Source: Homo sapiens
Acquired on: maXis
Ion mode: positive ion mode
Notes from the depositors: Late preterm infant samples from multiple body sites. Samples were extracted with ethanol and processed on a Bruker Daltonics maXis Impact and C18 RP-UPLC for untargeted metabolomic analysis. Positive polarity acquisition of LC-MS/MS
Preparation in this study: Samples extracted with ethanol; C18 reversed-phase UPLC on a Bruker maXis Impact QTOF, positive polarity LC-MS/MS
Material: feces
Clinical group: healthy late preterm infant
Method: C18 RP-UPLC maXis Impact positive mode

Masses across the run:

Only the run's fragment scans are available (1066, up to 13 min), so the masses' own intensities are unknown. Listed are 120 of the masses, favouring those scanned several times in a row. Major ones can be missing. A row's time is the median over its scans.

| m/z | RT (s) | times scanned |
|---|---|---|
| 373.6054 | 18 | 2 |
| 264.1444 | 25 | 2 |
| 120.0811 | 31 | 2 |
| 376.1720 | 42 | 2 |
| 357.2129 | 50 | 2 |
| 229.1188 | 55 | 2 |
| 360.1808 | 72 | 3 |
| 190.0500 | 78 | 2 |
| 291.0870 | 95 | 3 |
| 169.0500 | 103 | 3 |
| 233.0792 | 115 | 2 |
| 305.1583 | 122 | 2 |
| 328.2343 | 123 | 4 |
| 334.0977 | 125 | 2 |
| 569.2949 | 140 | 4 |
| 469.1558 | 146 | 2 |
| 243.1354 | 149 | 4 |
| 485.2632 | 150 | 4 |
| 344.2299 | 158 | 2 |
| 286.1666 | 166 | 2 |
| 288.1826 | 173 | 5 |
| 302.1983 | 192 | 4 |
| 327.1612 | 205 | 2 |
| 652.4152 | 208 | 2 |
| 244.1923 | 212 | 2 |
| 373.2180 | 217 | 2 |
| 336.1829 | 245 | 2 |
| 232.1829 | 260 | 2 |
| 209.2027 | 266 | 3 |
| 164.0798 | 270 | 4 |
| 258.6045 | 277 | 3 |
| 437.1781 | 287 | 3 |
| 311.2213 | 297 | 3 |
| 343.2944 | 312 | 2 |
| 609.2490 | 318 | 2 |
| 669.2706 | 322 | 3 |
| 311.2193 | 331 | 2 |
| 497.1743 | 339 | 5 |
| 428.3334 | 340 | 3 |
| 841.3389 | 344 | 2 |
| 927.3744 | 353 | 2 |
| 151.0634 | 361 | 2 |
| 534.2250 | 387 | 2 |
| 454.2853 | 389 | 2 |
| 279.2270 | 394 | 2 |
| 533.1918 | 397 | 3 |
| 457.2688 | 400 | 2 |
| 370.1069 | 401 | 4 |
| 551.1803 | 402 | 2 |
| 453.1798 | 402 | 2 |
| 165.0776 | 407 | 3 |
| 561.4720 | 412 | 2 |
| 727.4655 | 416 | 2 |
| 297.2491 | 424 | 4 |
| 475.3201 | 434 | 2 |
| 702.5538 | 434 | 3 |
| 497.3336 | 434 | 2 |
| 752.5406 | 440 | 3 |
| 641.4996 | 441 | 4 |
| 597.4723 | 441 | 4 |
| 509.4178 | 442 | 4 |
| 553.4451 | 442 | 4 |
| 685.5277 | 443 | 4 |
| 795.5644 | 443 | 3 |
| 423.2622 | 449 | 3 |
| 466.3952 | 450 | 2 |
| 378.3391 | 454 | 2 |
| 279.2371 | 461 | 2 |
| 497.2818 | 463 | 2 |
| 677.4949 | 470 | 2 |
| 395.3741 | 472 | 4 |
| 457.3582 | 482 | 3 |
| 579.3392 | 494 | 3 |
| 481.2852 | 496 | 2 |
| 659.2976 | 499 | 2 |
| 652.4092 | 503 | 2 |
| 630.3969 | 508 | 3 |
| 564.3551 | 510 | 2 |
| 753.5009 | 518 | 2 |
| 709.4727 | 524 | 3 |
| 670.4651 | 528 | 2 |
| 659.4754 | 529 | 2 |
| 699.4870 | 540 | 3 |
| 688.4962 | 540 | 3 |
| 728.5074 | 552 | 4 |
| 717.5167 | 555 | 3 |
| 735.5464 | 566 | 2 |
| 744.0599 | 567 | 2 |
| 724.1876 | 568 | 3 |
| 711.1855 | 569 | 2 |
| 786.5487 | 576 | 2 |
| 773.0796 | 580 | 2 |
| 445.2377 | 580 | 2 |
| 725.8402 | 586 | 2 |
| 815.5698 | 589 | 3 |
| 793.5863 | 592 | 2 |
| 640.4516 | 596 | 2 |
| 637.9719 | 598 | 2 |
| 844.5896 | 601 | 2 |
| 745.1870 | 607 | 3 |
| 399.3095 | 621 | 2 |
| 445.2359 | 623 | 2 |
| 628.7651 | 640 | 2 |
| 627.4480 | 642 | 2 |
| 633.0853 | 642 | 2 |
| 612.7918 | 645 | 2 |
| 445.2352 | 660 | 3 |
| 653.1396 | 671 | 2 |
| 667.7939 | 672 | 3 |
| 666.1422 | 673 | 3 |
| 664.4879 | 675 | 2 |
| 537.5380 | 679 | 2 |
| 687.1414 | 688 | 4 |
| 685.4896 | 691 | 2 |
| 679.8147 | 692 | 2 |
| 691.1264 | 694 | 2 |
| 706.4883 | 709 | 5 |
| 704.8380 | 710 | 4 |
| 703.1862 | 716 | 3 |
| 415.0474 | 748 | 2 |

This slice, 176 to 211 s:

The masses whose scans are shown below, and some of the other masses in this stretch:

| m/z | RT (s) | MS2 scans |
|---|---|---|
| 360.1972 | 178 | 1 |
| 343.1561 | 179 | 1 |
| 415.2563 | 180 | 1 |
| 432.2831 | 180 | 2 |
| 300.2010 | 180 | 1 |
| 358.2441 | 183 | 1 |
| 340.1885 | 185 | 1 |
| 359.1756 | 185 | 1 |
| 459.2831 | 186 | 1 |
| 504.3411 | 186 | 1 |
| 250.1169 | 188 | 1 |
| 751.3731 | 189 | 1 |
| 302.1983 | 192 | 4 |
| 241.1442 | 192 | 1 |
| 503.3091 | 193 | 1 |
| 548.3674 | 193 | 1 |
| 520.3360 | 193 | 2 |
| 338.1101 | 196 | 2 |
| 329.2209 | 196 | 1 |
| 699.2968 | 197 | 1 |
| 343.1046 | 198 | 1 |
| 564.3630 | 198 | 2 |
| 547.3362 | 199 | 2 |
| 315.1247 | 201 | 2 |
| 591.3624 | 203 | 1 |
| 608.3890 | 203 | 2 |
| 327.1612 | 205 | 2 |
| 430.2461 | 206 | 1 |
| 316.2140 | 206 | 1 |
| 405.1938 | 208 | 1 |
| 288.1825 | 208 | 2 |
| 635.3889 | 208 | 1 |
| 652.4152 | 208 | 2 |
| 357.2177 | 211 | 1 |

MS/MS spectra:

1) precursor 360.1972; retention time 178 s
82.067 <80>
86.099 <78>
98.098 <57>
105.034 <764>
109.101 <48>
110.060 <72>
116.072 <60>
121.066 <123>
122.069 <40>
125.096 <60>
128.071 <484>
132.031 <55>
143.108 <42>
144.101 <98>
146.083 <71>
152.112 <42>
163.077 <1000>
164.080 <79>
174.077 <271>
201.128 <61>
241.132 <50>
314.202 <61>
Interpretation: Tentatively Phe-Pro-Pro, NC(Cc1ccccc1)C(=O)N1CCCC1C(=O)N1CCCC1C(=O)O or a related isomer (C19H25N3O4, [M+H]+). This scan alone may not settle the call.

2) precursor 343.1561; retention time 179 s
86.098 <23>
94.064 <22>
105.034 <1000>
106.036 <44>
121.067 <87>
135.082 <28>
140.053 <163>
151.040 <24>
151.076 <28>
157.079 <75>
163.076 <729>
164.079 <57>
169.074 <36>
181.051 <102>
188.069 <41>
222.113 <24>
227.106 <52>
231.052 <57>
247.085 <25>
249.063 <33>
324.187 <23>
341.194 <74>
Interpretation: [M+H]+ of C20H22O5; probably Di(propylene glycol) dibenzoate, CC(COCC(C)OC(=O)c1ccccc1)OC(=O)c1ccccc1 or a near isomer. Likely class: Benzene and substituted derivatives.
Ranked candidates for C20H22O5 [M+H]+: Di(propylene glycol) dibenzoate, CC(COCC(C)OC(=O)c1ccccc1)OC(=O)c1ccccc1 (0.29); 2-(2-benzoyloxypropoxy)propyl benzoate, CC(COC(=O)c1ccccc1)OCC(C)OC(=O)c1ccccc1 (0.15); 3-(3-benzoyloxypropoxy)propyl benzoate, O=C(OCCCOCCCOC(=O)c1ccccc1)c1ccccc1 (0.11); 2-(1-benzoyloxypropan-2-yloxy)propyl benzoate, CC(COC(=O)c1ccccc1)OC(C)COC(=O)c1ccccc1 (0.06); other (0.39)

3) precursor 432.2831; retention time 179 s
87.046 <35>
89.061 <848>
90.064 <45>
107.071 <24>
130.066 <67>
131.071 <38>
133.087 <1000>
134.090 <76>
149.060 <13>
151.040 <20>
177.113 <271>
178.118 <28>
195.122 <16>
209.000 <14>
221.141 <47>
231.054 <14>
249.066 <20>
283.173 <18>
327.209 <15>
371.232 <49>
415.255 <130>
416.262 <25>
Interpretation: Assigned product ions: 415.255 C18H39O10+, 371.232 C16H35O9+, 221.141 C10H21O5+, 177.113 C8H17O4+, 133.087 C6H13O3+, 89.061 C4H9O2+. [M+NH4]+ of C18H38O10, probably Nonaethylene glycol, OCCOCCOCCOCCOCCOCCOCCOCCOCCO.
Ranked candidates for C18H38O10 [M+NH4]+: Nonaethylene glycol, OCCOCCOCCOCCOCCOCCOCCOCCOCCO (0.87); other (0.13)

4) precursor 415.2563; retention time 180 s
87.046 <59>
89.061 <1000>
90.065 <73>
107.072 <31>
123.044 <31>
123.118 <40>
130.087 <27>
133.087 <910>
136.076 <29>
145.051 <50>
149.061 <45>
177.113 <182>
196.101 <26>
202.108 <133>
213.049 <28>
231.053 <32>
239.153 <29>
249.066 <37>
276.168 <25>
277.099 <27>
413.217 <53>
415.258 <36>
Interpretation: Elutes with scan 3, and the two masses fit one molecule, C18H38O10, as [M+NH4]+ there and [M+H]+ here. Level 3: C18H38O10 | [M+H]+ | Nonaethylene glycol or isomer | O(CCO)CCOCCOCCOCCOCCOCCOCCOCCO. Class: Organic oxygen compounds > Organooxygen compounds.

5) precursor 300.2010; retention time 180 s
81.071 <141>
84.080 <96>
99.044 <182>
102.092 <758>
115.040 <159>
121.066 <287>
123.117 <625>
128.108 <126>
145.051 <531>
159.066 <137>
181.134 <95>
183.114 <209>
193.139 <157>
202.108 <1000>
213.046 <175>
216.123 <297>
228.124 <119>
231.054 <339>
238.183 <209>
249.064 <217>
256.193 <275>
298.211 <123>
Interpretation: By mass alone: 84.080 C5H10N+, 81.071 C6H9+.

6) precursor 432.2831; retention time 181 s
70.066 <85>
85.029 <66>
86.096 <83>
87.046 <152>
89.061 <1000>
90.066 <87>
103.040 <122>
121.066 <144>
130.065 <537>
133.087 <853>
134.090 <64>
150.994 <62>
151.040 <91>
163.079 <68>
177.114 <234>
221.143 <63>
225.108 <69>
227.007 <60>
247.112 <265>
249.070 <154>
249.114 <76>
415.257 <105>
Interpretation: Assigned product ions: 133.087 C6H13O3+, 89.061 C4H9O2+. Composition C18H42NO10+; not identified further. Likely class: Organooxygen compounds.

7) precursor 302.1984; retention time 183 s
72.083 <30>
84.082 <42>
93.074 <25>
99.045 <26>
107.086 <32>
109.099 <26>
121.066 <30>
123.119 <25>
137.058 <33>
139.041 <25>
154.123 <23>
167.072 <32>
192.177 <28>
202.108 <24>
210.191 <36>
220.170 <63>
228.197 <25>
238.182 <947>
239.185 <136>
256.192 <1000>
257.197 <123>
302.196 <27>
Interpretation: Peaks explained: 256.192 C14H26NO3+, 238.182 C14H24NO2+, 220.170 C14H22NO+. Likely formula C15H27NO5 ([M+H]+, ion C15H28NO5+). Likely class: Carboxylic acids and derivatives.

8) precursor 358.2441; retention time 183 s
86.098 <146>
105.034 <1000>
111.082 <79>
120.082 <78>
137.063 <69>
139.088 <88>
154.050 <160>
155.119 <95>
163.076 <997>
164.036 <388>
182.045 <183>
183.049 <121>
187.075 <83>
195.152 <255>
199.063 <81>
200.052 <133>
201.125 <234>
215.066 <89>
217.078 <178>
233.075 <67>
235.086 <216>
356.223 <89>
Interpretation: Tentatively COCCOCCOCCOCCOCCOCCOCCO (C15H32O8, [M+NH4]+). This scan alone may not settle the call.
Ranked candidates for C15H32O8 [M+NH4]+: COCCOCCOCCOCCOCCOCCOCCO (0.62); other (0.38)

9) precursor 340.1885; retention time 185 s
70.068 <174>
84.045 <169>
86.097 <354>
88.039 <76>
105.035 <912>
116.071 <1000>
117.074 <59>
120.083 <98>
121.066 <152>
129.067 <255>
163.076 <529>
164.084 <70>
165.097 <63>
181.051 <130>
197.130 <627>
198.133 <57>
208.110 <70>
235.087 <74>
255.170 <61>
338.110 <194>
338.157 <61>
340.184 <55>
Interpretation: Assigned ions: 116.071 C5H10NO2+, 105.035 C7H5O+. Likely formula C16H25N3O5 ([M+H]+, ion C16H26N3O5+).
Ranked candidates for C16H25N3O5 [M+H]+: CCC(C)C(NC(=O)C1CCC(=O)N1)C(=O)N1CCCC1C(=O)O (0.33); CC(C)CC(NC(=O)C1CCC(=O)N1)C(=O)N1CCCC1C(=O)O (0.09); other (0.58)

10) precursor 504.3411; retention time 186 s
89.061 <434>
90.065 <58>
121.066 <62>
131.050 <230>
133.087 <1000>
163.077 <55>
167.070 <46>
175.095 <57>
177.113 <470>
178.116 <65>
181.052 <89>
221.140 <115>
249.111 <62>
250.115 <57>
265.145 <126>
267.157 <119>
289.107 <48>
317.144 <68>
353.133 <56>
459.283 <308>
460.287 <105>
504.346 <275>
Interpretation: Fragment formulas: 459.283 C20H43O11+, 265.145 C15H21O4+, 177.113 C8H17O4+, 133.087 C6H13O3+, 131.050 C9H7O+, 89.061 C4H9O2+. Ion formula probably C22H50NO11+.

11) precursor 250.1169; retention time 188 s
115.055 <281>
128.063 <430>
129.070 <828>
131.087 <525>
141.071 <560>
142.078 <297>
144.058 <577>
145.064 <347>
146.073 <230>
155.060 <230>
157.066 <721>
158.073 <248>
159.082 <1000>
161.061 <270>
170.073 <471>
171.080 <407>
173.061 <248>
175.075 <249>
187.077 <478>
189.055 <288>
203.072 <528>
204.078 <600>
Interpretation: Composition C14H17O4+; not identified further. The selected precursor is its M+1 isotope peak.

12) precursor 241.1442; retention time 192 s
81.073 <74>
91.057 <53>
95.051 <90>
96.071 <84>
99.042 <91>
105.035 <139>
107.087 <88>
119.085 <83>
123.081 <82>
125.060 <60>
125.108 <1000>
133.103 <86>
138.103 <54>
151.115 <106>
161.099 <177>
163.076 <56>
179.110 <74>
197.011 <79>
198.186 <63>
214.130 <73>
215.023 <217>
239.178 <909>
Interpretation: Ion formula probably C13H21O4+. The call may need more than this one scan. Some main peaks are unassigned, so the spectrum may be mixed.

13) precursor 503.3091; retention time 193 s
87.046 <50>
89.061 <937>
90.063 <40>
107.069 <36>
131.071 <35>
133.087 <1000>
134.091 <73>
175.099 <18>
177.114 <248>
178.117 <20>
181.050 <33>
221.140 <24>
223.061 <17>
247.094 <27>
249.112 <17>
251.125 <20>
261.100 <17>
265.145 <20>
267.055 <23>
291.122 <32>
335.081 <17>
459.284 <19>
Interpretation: Peaks explained: 133.087 C6H13O3+, 89.061 C4H9O2+. Putatively undecaethylene glycol (C22H46O12, [M+H]+): OCCOCCOCCOCCOCCOCCOCCOCCOCCOCCOCCO. Class: Organooxygen compounds.

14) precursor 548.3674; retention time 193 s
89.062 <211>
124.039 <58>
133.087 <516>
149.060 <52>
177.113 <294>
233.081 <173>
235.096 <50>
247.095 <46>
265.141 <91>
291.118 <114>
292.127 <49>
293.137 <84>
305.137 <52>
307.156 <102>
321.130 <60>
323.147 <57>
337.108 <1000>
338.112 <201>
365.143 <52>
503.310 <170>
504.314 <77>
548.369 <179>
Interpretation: Composition C24H54NO12+; not identified further. This scan alone may not settle the call.

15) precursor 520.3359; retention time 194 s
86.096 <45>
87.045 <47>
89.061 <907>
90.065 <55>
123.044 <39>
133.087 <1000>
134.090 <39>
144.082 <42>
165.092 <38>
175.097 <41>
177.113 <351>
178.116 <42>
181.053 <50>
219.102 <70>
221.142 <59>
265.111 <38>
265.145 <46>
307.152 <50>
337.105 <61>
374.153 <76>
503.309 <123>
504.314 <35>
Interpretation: Elutes with scan 13, and together they fit one molecule, C22H46O12, as [M+H]+ there and [M+NH4]+ here. Best structure, with high confidence: undecaethylene glycol, OCCOCCOCCOCCOCCOCCOCCOCCOCCOCCOCCO (C22H46O12, [M+NH4]+). Likely class: Organooxygen compounds.
Ranked candidates for C22H46O12 [M+NH4]+: undecaethylene glycol, OCCOCCOCCOCCOCCOCCOCCOCCOCCOCCOCCO (0.92); other (0.08)

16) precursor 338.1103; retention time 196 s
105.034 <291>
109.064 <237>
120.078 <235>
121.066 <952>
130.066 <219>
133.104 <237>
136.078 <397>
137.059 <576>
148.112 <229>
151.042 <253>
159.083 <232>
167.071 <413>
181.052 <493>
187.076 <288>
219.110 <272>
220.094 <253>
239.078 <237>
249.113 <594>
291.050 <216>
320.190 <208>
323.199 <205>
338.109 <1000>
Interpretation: Tentatively Diethylene glycol dibenzoate, O=C(OCCOCCOC(=O)c1ccccc1)c1ccccc1 (C18H18O5, [M+Na]+). The selected precursor is its M+1 isotope peak.

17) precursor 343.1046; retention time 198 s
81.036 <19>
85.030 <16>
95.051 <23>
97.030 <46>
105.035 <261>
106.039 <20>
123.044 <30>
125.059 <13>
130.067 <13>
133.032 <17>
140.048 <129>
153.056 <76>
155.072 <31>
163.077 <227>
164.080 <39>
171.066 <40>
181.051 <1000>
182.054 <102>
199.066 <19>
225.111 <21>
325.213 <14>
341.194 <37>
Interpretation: Tentatively COc1cc(C(=O)OCC2OC(O)C(O)C(O)C2O)cc(OC)c1O or a related isomer (C15H20O10, [M+H-H2O]+).
Ranked candidates for C15H20O10 [M+H-H2O]+: COc1cc(C(=O)OCC2OC(O)C(O)C(O)C2O)cc(OC)c1O (0.30); Benzoic acid + 1O, 2MeO, O-Hex, COc1cc(C(=O)OC2OC(CO)C(O)C(O)C2O)cc(OC)c1O (0.08); COc1cc(C(=O)OC2C(O)OC(CO)C(O)C2O)cc(OC)c1O (0.05); COc1cc(C(=O)OC2C(O)C(O)OC(CO)C2O)cc(OC)c1O (in silico) (0.04); other (0.53)

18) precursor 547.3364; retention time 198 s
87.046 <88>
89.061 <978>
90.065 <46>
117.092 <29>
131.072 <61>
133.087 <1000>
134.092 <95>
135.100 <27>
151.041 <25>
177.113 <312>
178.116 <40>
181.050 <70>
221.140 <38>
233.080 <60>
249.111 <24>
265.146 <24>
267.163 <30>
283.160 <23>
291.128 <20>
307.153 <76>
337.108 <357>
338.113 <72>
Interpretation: Fragments: 181.050 C9H9O4+, 177.113 C8H17O4+, 133.087 C6H13O3+, 131.072 C6H11O3+, 89.061 C4H9O2+. [M+H]+ of C24H50O13, probably dodecaethylene glycol, OCCOCCOCCOCCOCCOCCOCCOCCOCCOCCOCCOCCO. Likely class: Organooxygen compounds.
Ranked candidates for C24H50O13 [M+H]+: dodecaethylene glycol, OCCOCCOCCOCCOCCOCCOCCOCCOCCOCCOCCOCCO (0.77); other (0.23)

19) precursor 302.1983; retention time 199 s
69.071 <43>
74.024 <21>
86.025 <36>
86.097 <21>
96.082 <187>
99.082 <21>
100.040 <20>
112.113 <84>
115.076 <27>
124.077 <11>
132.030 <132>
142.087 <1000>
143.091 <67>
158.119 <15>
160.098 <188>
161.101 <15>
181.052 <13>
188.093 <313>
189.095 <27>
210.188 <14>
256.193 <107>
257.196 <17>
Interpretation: Likely formula C15H27NO5 ([M+H]+, ion C15H28NO5+). Likely class: Carboxylic acids and derivatives.

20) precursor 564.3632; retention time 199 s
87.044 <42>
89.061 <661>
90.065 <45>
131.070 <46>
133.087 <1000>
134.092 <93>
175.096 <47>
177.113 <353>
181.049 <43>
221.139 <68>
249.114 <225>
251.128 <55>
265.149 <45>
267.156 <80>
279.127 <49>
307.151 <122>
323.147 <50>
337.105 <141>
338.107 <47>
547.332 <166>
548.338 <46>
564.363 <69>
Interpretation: Appears at about the same time as scan 18, and together they fit one molecule, C24H50O13, as [M+H]+ there and [M+NH4]+ here. Best structure, with high confidence: dodecaethylene glycol, OCCOCCOCCOCCOCCOCCOCCOCCOCCOCCOCCOCCO (C24H50O13, [M+NH4]+). Likely class: Organooxygen compounds.
Ranked candidates for C24H50O13 [M+NH4]+: dodecaethylene glycol, OCCOCCOCCOCCOCCOCCOCCOCCOCCOCCOCCOCCO (0.92); other (0.08)

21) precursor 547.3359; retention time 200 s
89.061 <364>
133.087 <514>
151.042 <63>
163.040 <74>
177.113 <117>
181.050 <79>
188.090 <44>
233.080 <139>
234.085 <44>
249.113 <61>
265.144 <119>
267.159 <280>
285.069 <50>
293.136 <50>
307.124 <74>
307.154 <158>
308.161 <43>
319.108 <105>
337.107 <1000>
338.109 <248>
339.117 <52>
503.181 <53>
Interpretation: Composition C24H51O13+; not identified further. Likely class: Organooxygen compounds. This scan alone may not settle the call.

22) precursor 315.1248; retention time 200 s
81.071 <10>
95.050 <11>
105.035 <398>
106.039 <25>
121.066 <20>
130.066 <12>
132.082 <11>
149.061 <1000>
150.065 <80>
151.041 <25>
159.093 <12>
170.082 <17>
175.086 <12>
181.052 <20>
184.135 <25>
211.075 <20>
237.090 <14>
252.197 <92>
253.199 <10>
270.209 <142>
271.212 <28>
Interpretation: Tentatively Diethylene glycol dibenzoate, O=C(OCCOCCOC(=O)c1ccccc1)c1ccccc1 (C18H18O5, [M+H]+).
Ranked candidates for C18H18O5 [M+H]+: Diethylene glycol dibenzoate, O=C(OCCOCCOC(=O)c1ccccc1)c1ccccc1 (0.55); other (0.45)

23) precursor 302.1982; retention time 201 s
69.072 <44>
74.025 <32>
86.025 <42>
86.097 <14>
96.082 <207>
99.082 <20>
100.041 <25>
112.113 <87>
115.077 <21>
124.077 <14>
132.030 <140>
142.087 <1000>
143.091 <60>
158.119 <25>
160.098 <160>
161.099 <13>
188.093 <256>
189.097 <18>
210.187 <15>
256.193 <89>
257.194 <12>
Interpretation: Likely formula C15H27NO5 ([M+H]+, ion C15H28NO5+). Likely class: Carboxylic acids and derivatives.

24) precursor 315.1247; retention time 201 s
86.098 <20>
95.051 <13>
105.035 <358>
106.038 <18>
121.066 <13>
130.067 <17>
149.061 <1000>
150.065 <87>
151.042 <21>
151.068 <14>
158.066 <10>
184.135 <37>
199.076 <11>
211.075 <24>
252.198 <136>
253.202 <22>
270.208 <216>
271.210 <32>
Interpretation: Tentatively Diethylene glycol dibenzoate, O=C(OCCOCCOC(=O)c1ccccc1)c1ccccc1 or a related isomer (C18H18O5, [M+H]+). This scan alone may not settle the call.
Ranked candidates for C18H18O5 [M+H]+: Diethylene glycol dibenzoate, O=C(OCCOCCOC(=O)c1ccccc1)c1ccccc1 (0.32); COc1ccc2c(c1)OC1c3cc(OC)c(OC)cc3OCC21 (0.04); other (0.64)

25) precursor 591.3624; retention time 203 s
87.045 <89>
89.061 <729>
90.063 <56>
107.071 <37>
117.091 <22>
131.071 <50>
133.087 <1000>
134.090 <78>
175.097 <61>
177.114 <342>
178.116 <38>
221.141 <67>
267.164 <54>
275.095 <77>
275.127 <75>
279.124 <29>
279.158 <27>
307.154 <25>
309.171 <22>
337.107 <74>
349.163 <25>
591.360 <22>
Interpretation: Level 3: C26H54O14 | [M+H]+ | HO-PEG13-OH or isomer | OCCOCCOCCOCCOCCOCCOCCOCCOCCOCCOCCOCCOCCO

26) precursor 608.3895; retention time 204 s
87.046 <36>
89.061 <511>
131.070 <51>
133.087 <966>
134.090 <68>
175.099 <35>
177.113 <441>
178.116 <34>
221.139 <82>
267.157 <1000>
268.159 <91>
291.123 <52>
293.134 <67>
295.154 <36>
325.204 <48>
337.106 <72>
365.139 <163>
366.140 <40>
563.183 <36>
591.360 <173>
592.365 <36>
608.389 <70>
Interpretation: Elutes with scan 25, and together they fit one molecule, C26H54O14, as [M+H]+ there and [M+NH4]+ here. The ion is then C26H58NO14+.

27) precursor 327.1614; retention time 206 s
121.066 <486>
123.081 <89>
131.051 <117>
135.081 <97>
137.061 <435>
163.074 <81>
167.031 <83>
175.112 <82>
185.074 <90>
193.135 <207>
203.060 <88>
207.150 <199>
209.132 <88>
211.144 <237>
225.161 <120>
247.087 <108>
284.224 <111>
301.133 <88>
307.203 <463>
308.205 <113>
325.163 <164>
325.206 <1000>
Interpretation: Peaks explained: 137.061 C8H9O2+, 135.081 C9H11O+, 131.051 C9H7O+, 121.066 C8H9O+. Ion formula probably C20H23O4+. Some main peaks are unassigned, so the spectrum may be mixed.

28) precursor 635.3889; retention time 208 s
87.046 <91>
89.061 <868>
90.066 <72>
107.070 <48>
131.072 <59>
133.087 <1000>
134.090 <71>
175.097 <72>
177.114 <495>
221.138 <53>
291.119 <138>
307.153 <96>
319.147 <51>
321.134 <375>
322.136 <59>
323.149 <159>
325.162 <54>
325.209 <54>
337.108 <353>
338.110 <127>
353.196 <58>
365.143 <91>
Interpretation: Assigned product ions: 133.087 C6H13O3+, 89.061 C4H9O2+. [M+H]+ of C28H58O15, probably HO-PEG14-OH, OCCOCCOCCOCCOCCOCCOCCOCCOCCOCCOCCOCCOCCOCCO.
Ranked candidates for C28H58O15 [M+H]+: HO-PEG14-OH, OCCOCCOCCOCCOCCOCCOCCOCCOCCOCCOCCOCCOCCOCCO (0.79); other (0.21)

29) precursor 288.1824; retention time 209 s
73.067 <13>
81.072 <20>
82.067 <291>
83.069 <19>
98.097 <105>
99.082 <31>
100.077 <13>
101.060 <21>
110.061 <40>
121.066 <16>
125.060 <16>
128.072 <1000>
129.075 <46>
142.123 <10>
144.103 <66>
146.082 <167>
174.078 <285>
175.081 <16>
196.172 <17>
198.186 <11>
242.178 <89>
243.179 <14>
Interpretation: Likely formula C14H25NO5 ([M+H]+, ion C14H26NO5+). Likely class: Carboxylic acids and derivatives.

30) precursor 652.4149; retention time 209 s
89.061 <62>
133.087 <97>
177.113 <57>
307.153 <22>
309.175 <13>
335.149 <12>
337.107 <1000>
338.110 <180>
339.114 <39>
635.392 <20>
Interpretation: Elutes with scan 28, and together they fit one molecule, C28H58O15, as [M+H]+ there and [M+NH4]+ here. The ion is then C28H62NO15+.

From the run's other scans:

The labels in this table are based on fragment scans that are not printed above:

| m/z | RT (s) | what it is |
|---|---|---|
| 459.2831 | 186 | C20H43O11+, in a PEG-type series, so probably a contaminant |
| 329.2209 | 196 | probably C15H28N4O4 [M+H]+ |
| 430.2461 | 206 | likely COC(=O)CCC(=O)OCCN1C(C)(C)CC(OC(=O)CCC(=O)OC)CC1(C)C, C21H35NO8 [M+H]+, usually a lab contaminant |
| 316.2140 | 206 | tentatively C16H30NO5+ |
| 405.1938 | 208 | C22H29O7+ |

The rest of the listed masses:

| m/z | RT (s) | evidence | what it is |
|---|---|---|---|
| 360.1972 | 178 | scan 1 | tentatively Phe-Pro-Pro or an isomer, C19H25N3O4 [M+H]+ |
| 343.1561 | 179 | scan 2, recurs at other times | likely Di(propylene glycol) dibenzoate or an isomer, C20H22O5 [M+H]+, usually a lab contaminant (perhaps background, or a peak's tail) |
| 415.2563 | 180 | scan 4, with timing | probably [M+H]+ of the molecule that gives 432.2831 (likely Nonaethylene glycol), usually a lab contaminant |
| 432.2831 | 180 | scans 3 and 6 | likely Nonaethylene glycol, C18H38O10 [M+NH4]+, usually a lab contaminant |
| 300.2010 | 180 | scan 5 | unlabelled |
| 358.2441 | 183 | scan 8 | tentatively COCCOCCOCCOCCOCCOCCOCCO, C15H32O8 [M+NH4]+, usually a lab contaminant |
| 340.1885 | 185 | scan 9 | probably C16H25N3O5 [M+H]+ |
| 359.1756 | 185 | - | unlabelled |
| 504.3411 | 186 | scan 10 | tentatively C22H50NO11+ |
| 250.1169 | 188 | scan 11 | perhaps an isotope peak of C14H17O4+ |
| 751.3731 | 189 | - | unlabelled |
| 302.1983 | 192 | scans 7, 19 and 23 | probably C15H27NO5 [M+H]+ |
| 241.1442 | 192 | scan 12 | tentatively C13H21O4+ (the spectrum may be mixed) |
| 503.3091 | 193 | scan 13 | putatively undecaethylene glycol, C22H46O12 [M+H]+, usually a lab contaminant |
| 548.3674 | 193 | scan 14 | probably C24H54NO12+ |
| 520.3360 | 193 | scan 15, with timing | probably [M+NH4]+ of the molecule that gives 503.3091 (putatively undecaethylene glycol), usually a lab contaminant |
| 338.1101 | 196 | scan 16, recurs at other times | perhaps an isotope peak of C18H18NaO5+ (perhaps background, or a peak's tail) |
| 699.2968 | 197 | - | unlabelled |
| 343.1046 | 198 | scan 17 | tentatively COc1cc(C(=O)OCC2OC(O)C(O)C(O)C2O)cc(OC)c1O or an isomer, C15H20O10 [M+H-H2O]+ |
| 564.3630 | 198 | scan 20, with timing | probably [M+NH4]+ of the molecule that gives 547.3362 (likely dodecaethylene glycol), usually a lab contaminant |
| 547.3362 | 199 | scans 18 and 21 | likely dodecaethylene glycol, C24H50O13 [M+H]+, usually a lab contaminant |
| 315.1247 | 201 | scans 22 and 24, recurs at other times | tentatively Diethylene glycol dibenzoate, C18H18O5 [M+H]+, usually a lab contaminant (perhaps background, or a peak's tail) |
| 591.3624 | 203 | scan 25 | tentatively HO-PEG13-OH or an isomer, C26H54O14 [M+H]+, usually a lab contaminant |
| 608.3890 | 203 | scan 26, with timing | probably [M+NH4]+ of the molecule that gives 591.3624 (tentatively HO-PEG13-OH or an isomer), usually a lab contaminant |
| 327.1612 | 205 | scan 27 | tentatively C20H23O4+ (the spectrum may be mixed) |
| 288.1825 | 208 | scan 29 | probably C14H25NO5 [M+H]+ |
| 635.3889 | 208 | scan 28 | likely HO-PEG14-OH, C28H58O15 [M+H]+, usually a lab contaminant |
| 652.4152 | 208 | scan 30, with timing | probably [M+NH4]+ of the molecule that gives 635.3889 (likely HO-PEG14-OH), usually a lab contaminant |
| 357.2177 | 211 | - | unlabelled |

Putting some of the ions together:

- At 180 s, 2 masses probably come from one molecule, likely Nonaethylene glycol (C18H38O10), usually a lab contaminant: 432.2831 [M+NH4]+ and 415.2563 [M+H]+.
- At 193 s, 2 masses probably come from one molecule, putatively undecaethylene glycol (C22H46O12), usually a lab contaminant: 503.3091 [M+H]+ and 520.3360 [M+NH4]+.
- At 199 s, 2 masses probably come from one molecule, likely dodecaethylene glycol (C24H50O13), usually a lab contaminant: 547.3362 [M+H]+ and 564.3630 [M+NH4]+.
- At 203 s, 2 masses probably come from one molecule, tentatively HO-PEG13-OH or an isomer (C26H54O14), usually a lab contaminant: 591.3624 [M+H]+ and 608.3890 [M+NH4]+.
- At 208 s, 2 masses probably come from one molecule, likely HO-PEG14-OH (C28H58O15), usually a lab contaminant: 635.3889 [M+H]+ and 652.4152 [M+NH4]+.